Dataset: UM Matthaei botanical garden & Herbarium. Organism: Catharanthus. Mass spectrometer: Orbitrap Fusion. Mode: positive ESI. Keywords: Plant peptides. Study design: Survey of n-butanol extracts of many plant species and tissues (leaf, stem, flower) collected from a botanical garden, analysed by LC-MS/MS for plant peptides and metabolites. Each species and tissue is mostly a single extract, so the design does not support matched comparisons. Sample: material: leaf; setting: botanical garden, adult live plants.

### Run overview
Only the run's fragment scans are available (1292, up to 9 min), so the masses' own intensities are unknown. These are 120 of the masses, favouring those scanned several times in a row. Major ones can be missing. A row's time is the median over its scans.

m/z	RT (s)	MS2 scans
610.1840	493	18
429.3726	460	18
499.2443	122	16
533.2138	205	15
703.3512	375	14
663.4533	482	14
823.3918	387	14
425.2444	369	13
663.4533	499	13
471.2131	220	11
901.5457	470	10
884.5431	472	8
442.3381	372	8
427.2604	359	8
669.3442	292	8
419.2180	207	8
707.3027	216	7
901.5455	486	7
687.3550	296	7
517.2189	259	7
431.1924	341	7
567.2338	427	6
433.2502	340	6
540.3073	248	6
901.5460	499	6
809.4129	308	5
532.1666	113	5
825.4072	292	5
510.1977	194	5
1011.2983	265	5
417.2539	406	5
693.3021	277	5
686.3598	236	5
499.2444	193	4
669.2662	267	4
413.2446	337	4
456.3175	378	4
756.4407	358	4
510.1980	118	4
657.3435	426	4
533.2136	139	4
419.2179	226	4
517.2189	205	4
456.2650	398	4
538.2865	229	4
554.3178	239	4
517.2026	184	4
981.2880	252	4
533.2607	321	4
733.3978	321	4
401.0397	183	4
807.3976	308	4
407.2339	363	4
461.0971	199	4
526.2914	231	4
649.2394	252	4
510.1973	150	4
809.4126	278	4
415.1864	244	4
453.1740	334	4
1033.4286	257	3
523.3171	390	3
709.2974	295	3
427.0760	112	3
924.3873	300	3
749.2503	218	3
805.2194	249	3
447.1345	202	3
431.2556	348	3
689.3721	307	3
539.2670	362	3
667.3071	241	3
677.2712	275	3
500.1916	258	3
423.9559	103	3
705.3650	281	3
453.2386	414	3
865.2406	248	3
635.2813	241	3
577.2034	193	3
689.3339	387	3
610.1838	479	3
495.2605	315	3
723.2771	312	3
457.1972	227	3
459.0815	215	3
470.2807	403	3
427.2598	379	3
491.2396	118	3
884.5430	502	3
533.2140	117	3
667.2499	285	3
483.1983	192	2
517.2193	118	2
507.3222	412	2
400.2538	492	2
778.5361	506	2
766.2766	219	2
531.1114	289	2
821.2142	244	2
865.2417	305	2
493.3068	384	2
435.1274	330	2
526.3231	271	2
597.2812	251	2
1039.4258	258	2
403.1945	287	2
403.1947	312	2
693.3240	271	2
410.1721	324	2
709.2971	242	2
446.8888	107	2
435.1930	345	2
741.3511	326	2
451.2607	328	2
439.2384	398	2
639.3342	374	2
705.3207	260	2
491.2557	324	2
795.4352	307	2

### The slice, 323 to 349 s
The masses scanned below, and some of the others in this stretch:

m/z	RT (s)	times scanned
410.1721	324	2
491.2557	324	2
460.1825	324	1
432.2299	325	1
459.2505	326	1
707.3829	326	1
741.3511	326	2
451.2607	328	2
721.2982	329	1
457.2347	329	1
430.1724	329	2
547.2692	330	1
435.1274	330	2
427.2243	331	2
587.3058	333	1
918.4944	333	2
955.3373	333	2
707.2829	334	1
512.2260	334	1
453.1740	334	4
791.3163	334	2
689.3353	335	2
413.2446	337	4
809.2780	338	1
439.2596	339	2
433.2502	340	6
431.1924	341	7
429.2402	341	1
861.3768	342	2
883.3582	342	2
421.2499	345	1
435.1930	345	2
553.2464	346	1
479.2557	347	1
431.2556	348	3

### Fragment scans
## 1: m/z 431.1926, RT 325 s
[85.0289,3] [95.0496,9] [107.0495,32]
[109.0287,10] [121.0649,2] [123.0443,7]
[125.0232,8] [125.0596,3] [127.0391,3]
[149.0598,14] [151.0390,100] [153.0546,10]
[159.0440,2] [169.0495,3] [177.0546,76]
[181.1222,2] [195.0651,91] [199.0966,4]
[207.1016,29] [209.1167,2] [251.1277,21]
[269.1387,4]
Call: C20H31O10+; most likely C20H30O10 as [M+H]+. No structure assigned. (p = 0.96).
Chance of each structure: 0.48 C=CC1C(OC2OC(CO)C(O)C(O)C2O)OC=C(C(=O)OCCCC)C1CC=O as [M+H]+ | 0.13 C=CC1C(OC2OC(CO)C(O)C(O)C2O)OC=C2C(=O)OC(OCCCC)CC21 as [M+H]+ | 0.08 C=CC1C(OC2OC(CO)C(O)C(O)C2O)OC=C(C(=O)OCCCC)C1CC(O)O as [M+H-H2O]+ | 0.31 something else
Peak assignments: 95.0496 C6H7O+ | 107.0495 C7H7O+ | 109.0287 C6H5O2+ | 123.0443 C7H7O2+ | 125.0232 C6H5O3+ | 149.0598 C9H9O2+ | 151.0390 C8H7O3+ | 153.0546 C8H9O3+ | 177.0546 C10H9O3+ | 195.0651 C10H11O4+ | 207.1016 C12H15O3+ | 251.1277 C14H19O4+ (C6H12O6 lost)

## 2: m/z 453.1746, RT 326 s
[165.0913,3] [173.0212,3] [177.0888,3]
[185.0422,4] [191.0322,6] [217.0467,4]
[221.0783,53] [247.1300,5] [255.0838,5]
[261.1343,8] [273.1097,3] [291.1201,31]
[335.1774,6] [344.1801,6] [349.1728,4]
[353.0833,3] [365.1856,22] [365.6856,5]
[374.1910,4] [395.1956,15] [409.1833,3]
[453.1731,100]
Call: C20H30NaO10+; most likely C20H30O10 as [M+Na]+. No structure assigned. (p = 0.98).
Peak assignments: 165.0913 C10H13O2+ | 173.0212 C8H6NaO3+ | 177.0888 C9H14NaO2+ | 185.0422 C6H10NaO5+ | 191.0322 C8H8NaO4+ | 217.0467 C10H10NaO4+ | 221.0783 C10H14NaO4+ | 247.1300 C13H20NaO3+ | 255.0838 C10H16NaO6+ (C10H14O4 lost) | 261.1343 C12H21O6+ (C8H9NaO4 lost) | 273.1097 C14H18NaO4+ (C6H12O6 lost) | 291.1201 C14H20NaO5+ (C6H10O5 lost) | 353.0833 C14H18NaO9+ (C6H12O lost) | 409.1833 C19H30NaO8+ (CO2 lost) | 453.1731 C20H30NaO10+ (precursor)

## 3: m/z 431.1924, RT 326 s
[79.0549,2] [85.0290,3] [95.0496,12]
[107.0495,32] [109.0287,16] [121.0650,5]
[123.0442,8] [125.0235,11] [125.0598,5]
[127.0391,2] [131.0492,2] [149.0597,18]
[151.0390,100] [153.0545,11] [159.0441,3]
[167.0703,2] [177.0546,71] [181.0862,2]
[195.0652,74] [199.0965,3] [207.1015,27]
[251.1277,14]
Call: C20H31O10+; most likely C20H30O10 as [M+H]+. No structure assigned. (p = 0.96).
Chance of each structure: 0.48 C=CC1C(OC2OC(CO)C(O)C(O)C2O)OC=C(C(=O)OCCCC)C1CC=O as [M+H]+ | 0.13 C=CC1C(OC2OC(CO)C(O)C(O)C2O)OC=C2C(=O)OC(OCCCC)CC21 as [M+H]+ | 0.08 C=CC1C(OC2OC(CO)C(O)C(O)C2O)OC=C(C(=O)OCCCC)C1CC(O)O as [M+H-H2O]+ | 0.31 something else
Peak assignments: 95.0496 C6H7O+ | 107.0495 C7H7O+ | 109.0287 C6H5O2+ | 121.0650 C8H9O+ | 123.0442 C7H7O2+ | 125.0235 C6H5O3+ | 125.0598 C7H9O2+ | 149.0597 C9H9O2+ | 151.0390 C8H7O3+ | 153.0545 C8H9O3+ | 177.0546 C10H9O3+ | 195.0652 C10H11O4+ | 207.1015 C12H15O3+ | 251.1277 C14H19O4+ (C6H12O6 lost)

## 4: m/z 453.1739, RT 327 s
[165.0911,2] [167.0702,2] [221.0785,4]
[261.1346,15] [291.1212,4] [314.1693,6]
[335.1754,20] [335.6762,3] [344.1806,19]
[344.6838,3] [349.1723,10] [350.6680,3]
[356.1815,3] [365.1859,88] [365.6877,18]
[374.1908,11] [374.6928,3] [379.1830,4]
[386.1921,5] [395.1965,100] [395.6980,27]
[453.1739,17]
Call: Best ion formula, uncertain: C22H29O10+. This scan alone may not settle the call. Some main peaks are unassigned, so the spectrum may be mixed.

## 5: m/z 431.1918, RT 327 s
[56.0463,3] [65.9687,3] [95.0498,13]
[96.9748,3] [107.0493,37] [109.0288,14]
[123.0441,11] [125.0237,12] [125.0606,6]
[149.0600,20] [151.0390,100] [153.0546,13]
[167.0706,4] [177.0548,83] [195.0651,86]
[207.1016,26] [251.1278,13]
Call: C20H31O10+; most likely C20H30O10 as [M+H]+. No structure assigned. (p = 0.96).
Chance of each structure: 0.48 C=CC1C(OC2OC(CO)C(O)C(O)C2O)OC=C(C(=O)OCCCC)C1CC=O as [M+H]+ | 0.13 C=CC1C(OC2OC(CO)C(O)C(O)C2O)OC=C2C(=O)OC(OCCCC)CC21 as [M+H]+ | 0.08 C=CC1C(OC2OC(CO)C(O)C(O)C2O)OC=C(C(=O)OCCCC)C1CC(O)O as [M+H-H2O]+ | 0.31 something else
Peak assignments: 95.0498 C6H7O+ | 107.0493 C7H7O+ | 109.0288 C6H5O2+ | 123.0441 C7H7O2+ | 125.0237 C6H5O3+ | 125.0606 C7H9O2+ | 149.0600 C9H9O2+ | 151.0390 C8H7O3+ | 153.0546 C8H9O3+ | 167.0706 C9H11O3+ | 177.0548 C10H9O3+ | 195.0651 C10H11O4+ | 207.1016 C12H15O3+ | 251.1278 C14H19O4+ (C6H12O6 lost)

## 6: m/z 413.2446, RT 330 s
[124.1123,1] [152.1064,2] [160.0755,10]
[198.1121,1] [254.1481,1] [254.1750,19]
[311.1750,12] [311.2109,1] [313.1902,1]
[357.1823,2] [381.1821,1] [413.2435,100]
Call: Best ion formula, uncertain: C24H33N2O4+. (p = 0.78).
Peak assignments: 124.1123 C8H14N+ | 152.1064 C9H14NO+ | 160.0755 C10H10NO+ | 254.1750 C14H24NO3+ (C10H9NO lost) | 311.1750 C19H23N2O2+ (C5H10O2 lost) | 313.1902 C19H25N2O2+ (C5H8O2 lost) | 357.1823 C20H25N2O4+ (C4H8 lost) | 413.2435 C24H33N2O4+ (precursor)

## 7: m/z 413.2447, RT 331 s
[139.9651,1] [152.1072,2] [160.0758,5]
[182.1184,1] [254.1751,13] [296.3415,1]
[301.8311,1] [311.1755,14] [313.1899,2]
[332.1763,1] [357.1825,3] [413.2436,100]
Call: Best ion formula, uncertain: C24H33N2O4+. (p = 0.78).
Peak assignments: 152.1072 C9H14NO+ | 160.0758 C10H10NO+ | 182.1184 C10H16NO2+ | 254.1751 C14H24NO3+ (C10H9NO lost) | 311.1755 C19H23N2O2+ (C5H10O2 lost) | 313.1899 C19H25N2O2+ (C5H8O2 lost) | 357.1825 C20H25N2O4+ (C4H8 lost) | 413.2436 C24H33N2O4+ (precursor)

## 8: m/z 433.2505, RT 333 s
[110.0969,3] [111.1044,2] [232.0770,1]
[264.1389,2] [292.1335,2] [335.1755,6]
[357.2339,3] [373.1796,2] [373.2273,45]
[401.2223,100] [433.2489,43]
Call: Ranked ion formulas (unconfirmed): C27H33N2O3+ 0.11.

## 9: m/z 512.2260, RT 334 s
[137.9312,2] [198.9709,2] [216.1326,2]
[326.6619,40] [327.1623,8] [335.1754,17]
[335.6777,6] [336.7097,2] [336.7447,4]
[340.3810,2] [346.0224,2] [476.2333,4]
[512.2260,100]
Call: Best ion formula, uncertain: C31H31N2O5+. What was isolated is the M+1 isotope of that ion.

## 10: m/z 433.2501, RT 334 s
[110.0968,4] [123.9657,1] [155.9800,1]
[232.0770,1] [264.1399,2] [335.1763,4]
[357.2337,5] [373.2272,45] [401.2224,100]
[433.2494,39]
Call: Ranked ion formulas (unconfirmed): C27H33N2O3+ 0.13.

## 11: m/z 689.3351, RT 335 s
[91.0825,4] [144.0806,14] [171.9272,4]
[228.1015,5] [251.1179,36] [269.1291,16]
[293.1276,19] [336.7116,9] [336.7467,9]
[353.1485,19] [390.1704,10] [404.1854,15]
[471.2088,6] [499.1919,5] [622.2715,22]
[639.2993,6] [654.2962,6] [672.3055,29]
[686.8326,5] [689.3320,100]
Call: Ranked ion formulas (unconfirmed): C41H45N4O6+ 0.13. Mass differences fit H2O + NH3 to 654.2962. By mass alone: 144.0806 C10H10N+.

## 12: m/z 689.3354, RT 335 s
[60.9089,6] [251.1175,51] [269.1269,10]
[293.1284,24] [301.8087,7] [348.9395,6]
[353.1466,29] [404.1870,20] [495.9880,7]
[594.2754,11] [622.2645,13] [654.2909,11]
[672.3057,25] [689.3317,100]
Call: Ranked ion formulas (unconfirmed): C41H45N4O6+ 0.17.

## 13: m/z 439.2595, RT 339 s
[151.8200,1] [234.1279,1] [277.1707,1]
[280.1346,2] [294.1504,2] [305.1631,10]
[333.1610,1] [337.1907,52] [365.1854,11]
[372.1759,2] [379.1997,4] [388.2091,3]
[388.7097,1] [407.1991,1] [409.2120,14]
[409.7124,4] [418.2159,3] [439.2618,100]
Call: C26H35N2O4+; most likely C26H34N2O4 as [M+H]+. No structure assigned. (p = 0.87).
Chance of each structure for C26H34N2O4 [M+H]+: 0.40 COC(=O)C1=C2Nc3ccccc3C23CCN2CCCC(C(C)OC(=O)CC(C)C)(C1)C23 | 0.03 CCC(C)C(=O)OC(C)C12CCCN3CCC4(C(=C(C(=O)OC)C1)Nc1ccccc14)C32 (in silico) | 0.57 something else
Peak assignments: 280.1346 C18H18NO2+ (C8H17NO2 lost) | 305.1631 C17H23NO4+• | 337.1907 C21H25N2O2+ (C5H10O2 lost) | 365.1854 C22H25N2O3+ (C4H10O lost) | 409.2120 C24H29N2O4+ (C2H6 lost) | 439.2618 C26H35N2O4+ (precursor)

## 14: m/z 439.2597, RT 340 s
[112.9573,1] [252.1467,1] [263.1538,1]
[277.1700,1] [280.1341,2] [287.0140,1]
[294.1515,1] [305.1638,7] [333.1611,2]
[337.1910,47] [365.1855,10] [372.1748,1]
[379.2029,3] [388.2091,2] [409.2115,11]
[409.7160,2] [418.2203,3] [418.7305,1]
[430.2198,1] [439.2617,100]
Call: C26H35N2O4+; most likely C26H34N2O4 as [M+H]+. No structure assigned. (p = 0.87).
Chance of each structure for C26H34N2O4 [M+H]+: 0.40 COC(=O)C1=C2Nc3ccccc3C23CCN2CCCC(C(C)OC(=O)CC(C)C)(C1)C23 | 0.03 CCC(C)C(=O)OC(C)C12CCCN3CCC4(C(=C(C(=O)OC)C1)Nc1ccccc14)C32 (in silico) | 0.57 something else
Peak assignments: 280.1341 C18H18NO2+ (C8H17NO2 lost) | 305.1638 C20H21N2O+ (C6H14O3 lost) | 337.1910 C21H25N2O2+ (C5H10O2 lost) | 365.1855 C22H25N2O3+ (C4H10O lost) | 379.2029 C23H27N2O3+ (C3H8O lost) | 409.2115 C24H29N2O4+ (C2H6 lost) | 439.2617 C26H35N2O4+ (precursor)

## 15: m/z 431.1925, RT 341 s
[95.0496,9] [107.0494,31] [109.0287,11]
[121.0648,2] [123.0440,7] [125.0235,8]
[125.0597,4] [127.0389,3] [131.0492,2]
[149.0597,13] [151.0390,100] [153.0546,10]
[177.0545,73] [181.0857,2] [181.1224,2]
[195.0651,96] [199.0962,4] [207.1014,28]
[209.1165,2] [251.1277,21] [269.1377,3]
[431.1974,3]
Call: C20H31O10+; most likely C20H30O10 as [M+H]+. No structure assigned. (p = 0.96).
Chance of each structure: 0.48 C=CC1C(OC2OC(CO)C(O)C(O)C2O)OC=C(C(=O)OCCCC)C1CC=O as [M+H]+ | 0.13 C=CC1C(OC2OC(CO)C(O)C(O)C2O)OC=C2C(=O)OC(OCCCC)CC21 as [M+H]+ | 0.08 C=CC1C(OC2OC(CO)C(O)C(O)C2O)OC=C(C(=O)OCCCC)C1CC(O)O as [M+H-H2O]+ | 0.31 something else
Peak assignments: 95.0496 C6H7O+ | 107.0494 C7H7O+ | 109.0287 C6H5O2+ | 123.0440 C7H7O2+ | 125.0235 C6H5O3+ | 125.0597 C7H9O2+ | 149.0597 C9H9O2+ | 151.0390 C8H7O3+ | 153.0546 C8H9O3+ | 177.0545 C10H9O3+ | 195.0651 C10H11O4+ | 207.1014 C12H15O3+ | 251.1277 C14H19O4+ (C6H12O6 lost)

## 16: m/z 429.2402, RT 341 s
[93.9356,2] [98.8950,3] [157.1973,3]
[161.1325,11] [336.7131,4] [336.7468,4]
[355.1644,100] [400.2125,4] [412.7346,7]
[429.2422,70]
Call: Best ion formula, uncertain: C24H38KO4+. Another ion of the same compound would help confirm this.

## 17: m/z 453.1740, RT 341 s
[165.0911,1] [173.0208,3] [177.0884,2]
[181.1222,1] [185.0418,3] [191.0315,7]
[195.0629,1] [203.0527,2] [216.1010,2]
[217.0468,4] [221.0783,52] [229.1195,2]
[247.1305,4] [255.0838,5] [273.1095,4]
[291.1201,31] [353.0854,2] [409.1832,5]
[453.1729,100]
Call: C20H30NaO10+; most likely C20H30O10 as [M+Na]+. No structure assigned. (p = 0.98).
Chance of each structure for C20H30O10 [M+Na]+: 0.23 C=CC1C(OC2OC(CO)C(O)C(O)C2O)OC=C2C(=O)OC(OCCCC)CC21 | 0.10 C=CC1C(OC2OC(CO)C(O)C(O)C2O)OC=C(C(=O)OCCCC)C1CC=O | 0.67 something else
Peak assignments: 173.0208 C8H6NaO3+ | 185.0418 C6H10NaO5+ | 191.0315 C8H8NaO4+ | 217.0468 C10H10NaO4+ | 221.0783 C10H14NaO4+ | 247.1305 C13H20NaO3+ | 255.0838 C10H16NaO6+ (C10H14O4 lost) | 273.1095 C14H18NaO4+ (C6H12O6 lost) | 291.1201 C14H20NaO5+ (C6H10O5 lost) | 353.0854 C14H18NaO9+ (C6H12O lost) | 409.1832 C19H30NaO8+ (CO2 lost) | 453.1729 C20H30NaO10+ (precursor)

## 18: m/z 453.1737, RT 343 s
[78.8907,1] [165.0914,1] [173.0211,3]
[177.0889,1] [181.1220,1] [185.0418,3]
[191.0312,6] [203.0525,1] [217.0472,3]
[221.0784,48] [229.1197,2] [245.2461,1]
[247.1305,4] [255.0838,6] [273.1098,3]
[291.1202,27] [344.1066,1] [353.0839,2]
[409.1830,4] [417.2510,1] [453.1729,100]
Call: C20H30NaO10+; most likely C20H30O10 as [M+Na]+. No structure assigned. (p = 0.98).
Chance of each structure for C20H30O10 [M+Na]+: 0.23 C=CC1C(OC2OC(CO)C(O)C(O)C2O)OC=C2C(=O)OC(OCCCC)CC21 | 0.10 C=CC1C(OC2OC(CO)C(O)C(O)C2O)OC=C(C(=O)OCCCC)C1CC=O | 0.67 something else
Peak assignments: 173.0211 C8H6NaO3+ | 185.0418 C6H10NaO5+ | 191.0312 C8H8NaO4+ | 217.0472 C10H10NaO4+ | 221.0784 C10H14NaO4+ | 247.1305 C13H20NaO3+ | 255.0838 C10H16NaO6+ (C10H14O4 lost) | 273.1098 C14H18NaO4+ (C6H12O6 lost) | 291.1202 C14H20NaO5+ (C6H10O5 lost) | 353.0839 C14H18NaO9+ (C6H12O lost) | 409.1830 C19H30NaO8+ (CO2 lost) | 453.1729 C20H30NaO10+ (precursor)

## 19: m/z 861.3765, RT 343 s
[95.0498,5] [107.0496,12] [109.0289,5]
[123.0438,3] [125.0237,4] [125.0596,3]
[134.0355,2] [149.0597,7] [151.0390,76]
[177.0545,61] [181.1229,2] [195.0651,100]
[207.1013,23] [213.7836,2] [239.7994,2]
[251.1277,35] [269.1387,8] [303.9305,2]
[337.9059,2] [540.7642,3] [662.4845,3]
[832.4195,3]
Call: This mass peaks at the same time as that of scan 1, and together they fit one molecule, C20H30O10, as [M+H]+ there and [2M+H]+ here. The ion is then C40H61O20+.
Peak assignments: 95.0498 C6H7O+ | 107.0496 C7H7O+ | 109.0289 C6H5O2+ | 149.0597 C9H9O2+ | 151.0390 C8H7O3+ | 177.0545 C10H9O3+ | 195.0651 C10H11O4+ | 207.1013 C12H15O3+ | 251.1277 C14H19O4+ | 269.1387 C14H21O5+

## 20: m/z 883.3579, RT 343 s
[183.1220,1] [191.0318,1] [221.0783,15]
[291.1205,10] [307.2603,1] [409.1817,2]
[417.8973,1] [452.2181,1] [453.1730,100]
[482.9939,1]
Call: This mass peaks at the same time as that of scan 1, and together they fit one molecule, C20H30O10, as [M+H]+ there and [2M+Na]+ here. So this ion is probably C40H60NaO20+.
Peak assignments: 221.0783 C10H14NaO4+ | 291.1205 C14H20NaO5+ | 453.1730 C20H30NaO10+

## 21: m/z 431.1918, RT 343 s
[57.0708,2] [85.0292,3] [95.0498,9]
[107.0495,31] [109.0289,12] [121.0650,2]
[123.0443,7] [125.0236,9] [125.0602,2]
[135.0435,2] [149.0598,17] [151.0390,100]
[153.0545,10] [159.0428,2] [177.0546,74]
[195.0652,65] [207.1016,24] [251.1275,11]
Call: C20H31O10+; most likely C20H30O10 as [M+H]+. No structure assigned. (p = 0.96).
Chance of each structure: 0.48 C=CC1C(OC2OC(CO)C(O)C(O)C2O)OC=C(C(=O)OCCCC)C1CC=O as [M+H]+ | 0.13 C=CC1C(OC2OC(CO)C(O)C(O)C2O)OC=C2C(=O)OC(OCCCC)CC21 as [M+H]+ | 0.08 C=CC1C(OC2OC(CO)C(O)C(O)C2O)OC=C(C(=O)OCCCC)C1CC(O)O as [M+H-H2O]+ | 0.31 something else
Peak assignments: 95.0498 C6H7O+ | 107.0495 C7H7O+ | 109.0289 C6H5O2+ | 123.0443 C7H7O2+ | 125.0236 C6H5O3+ | 149.0598 C9H9O2+ | 151.0390 C8H7O3+ | 153.0545 C8H9O3+ | 177.0546 C10H9O3+ | 195.0652 C10H11O4+ | 207.1016 C12H15O3+ | 251.1275 C14H19O4+ (C6H12O6 lost)

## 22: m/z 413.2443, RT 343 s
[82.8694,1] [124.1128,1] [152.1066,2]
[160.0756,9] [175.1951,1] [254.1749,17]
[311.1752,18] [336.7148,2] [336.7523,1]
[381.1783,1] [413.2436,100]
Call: Best ion formula, uncertain: C24H33N2O4+. (p = 0.78).
Peak assignments: 124.1128 C8H14N+ | 152.1066 C9H14NO+ | 160.0756 C10H10NO+ | 254.1749 C14H24NO3+ (C10H9NO lost) | 311.1752 C19H23N2O2+ (C5H10O2 lost) | 413.2436 C24H33N2O4+ (precursor)

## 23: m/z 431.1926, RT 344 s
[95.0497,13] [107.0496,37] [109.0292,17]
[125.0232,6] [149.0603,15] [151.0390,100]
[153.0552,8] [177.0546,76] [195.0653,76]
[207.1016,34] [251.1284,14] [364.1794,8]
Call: C20H31O10+; most likely C20H30O10 as [M+H]+. No structure assigned. (p = 0.96).
Chance of each structure: 0.48 C=CC1C(OC2OC(CO)C(O)C(O)C2O)OC=C(C(=O)OCCCC)C1CC=O as [M+H]+ | 0.13 C=CC1C(OC2OC(CO)C(O)C(O)C2O)OC=C2C(=O)OC(OCCCC)CC21 as [M+H]+ | 0.08 C=CC1C(OC2OC(CO)C(O)C(O)C2O)OC=C(C(=O)OCCCC)C1CC(O)O as [M+H-H2O]+ | 0.31 something else
Peak assignments: 95.0497 C6H7O+ | 107.0496 C7H7O+ | 109.0292 C6H5O2+ | 125.0232 C6H5O3+ | 149.0603 C9H9O2+ | 151.0390 C8H7O3+ | 153.0552 C8H9O3+ | 177.0546 C10H9O3+ | 195.0653 C10H11O4+ | 207.1016 C12H15O3+ | 251.1284 C14H19O4+ (C6H12O6 lost)

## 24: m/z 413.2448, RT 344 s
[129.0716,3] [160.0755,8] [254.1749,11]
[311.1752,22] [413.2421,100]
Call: Best ion formula, uncertain: C24H33N2O4+. This scan alone may not settle the call. (p = 0.76).
Peak assignments: 160.0755 C10H10NO+ | 254.1749 C14H24NO3+ (C10H9NO lost) | 311.1752 C19H23N2O2+ (C5H10O2 lost) | 413.2421 C24H33N2O4+ (precursor)

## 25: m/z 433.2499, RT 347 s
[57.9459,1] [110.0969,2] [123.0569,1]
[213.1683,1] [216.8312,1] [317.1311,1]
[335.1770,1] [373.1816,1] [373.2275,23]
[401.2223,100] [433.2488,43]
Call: Ranked ion formulas (unconfirmed): C27H33N2O3+ 0.11.

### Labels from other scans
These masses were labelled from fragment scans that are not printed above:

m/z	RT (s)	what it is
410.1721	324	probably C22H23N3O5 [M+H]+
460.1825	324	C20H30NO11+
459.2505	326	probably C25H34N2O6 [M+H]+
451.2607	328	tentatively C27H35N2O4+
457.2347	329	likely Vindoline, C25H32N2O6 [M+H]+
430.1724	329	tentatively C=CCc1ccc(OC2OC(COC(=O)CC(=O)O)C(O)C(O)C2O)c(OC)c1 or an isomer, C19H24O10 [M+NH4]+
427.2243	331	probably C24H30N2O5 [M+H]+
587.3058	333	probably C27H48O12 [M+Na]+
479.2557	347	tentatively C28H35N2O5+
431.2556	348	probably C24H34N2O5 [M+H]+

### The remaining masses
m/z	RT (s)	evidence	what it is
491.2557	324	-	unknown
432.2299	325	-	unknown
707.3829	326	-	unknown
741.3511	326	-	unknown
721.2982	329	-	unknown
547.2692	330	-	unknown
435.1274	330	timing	probably [M+Na]+ of the molecule that gives 430.1724 (C19H24O10)
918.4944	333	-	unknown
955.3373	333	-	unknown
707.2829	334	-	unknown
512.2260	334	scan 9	perhaps an isotope peak of C31H31N2O5+
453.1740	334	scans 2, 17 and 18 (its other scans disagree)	probably C20H30O10 [M+Na]+
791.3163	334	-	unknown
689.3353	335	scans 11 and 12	unknown
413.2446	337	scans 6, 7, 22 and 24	tentatively C24H33N2O4+
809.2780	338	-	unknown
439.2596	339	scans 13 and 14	probably C26H34N2O4 [M+H]+
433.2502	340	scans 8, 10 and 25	unknown
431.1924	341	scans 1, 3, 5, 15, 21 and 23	probably C20H30O10 [M+H]+
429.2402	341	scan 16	tentatively C24H38KO4+
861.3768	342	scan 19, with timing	probably [2M+H]+ of the molecule that gives 431.1924 (C20H30O10)
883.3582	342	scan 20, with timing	probably [2M+Na]+ of the molecule that gives 431.1924 (C20H30O10)
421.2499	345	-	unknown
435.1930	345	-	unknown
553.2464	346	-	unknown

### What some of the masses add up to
- At 329 s, 2 masses probably come from one molecule, tentatively C=CCc1ccc(OC2OC(COC(=O)CC(=O)O)C(O)C(O)C2O)c(OC)c1 or an isomer (C19H24O10): 430.1724 [M+NH4]+ and 435.1274 [M+Na]+.
- At 341 s, 3 masses probably come from one molecule, C20H30O10: 431.1924 [M+H]+, 861.3768 [2M+H]+ and 883.3582 [2M+Na]+.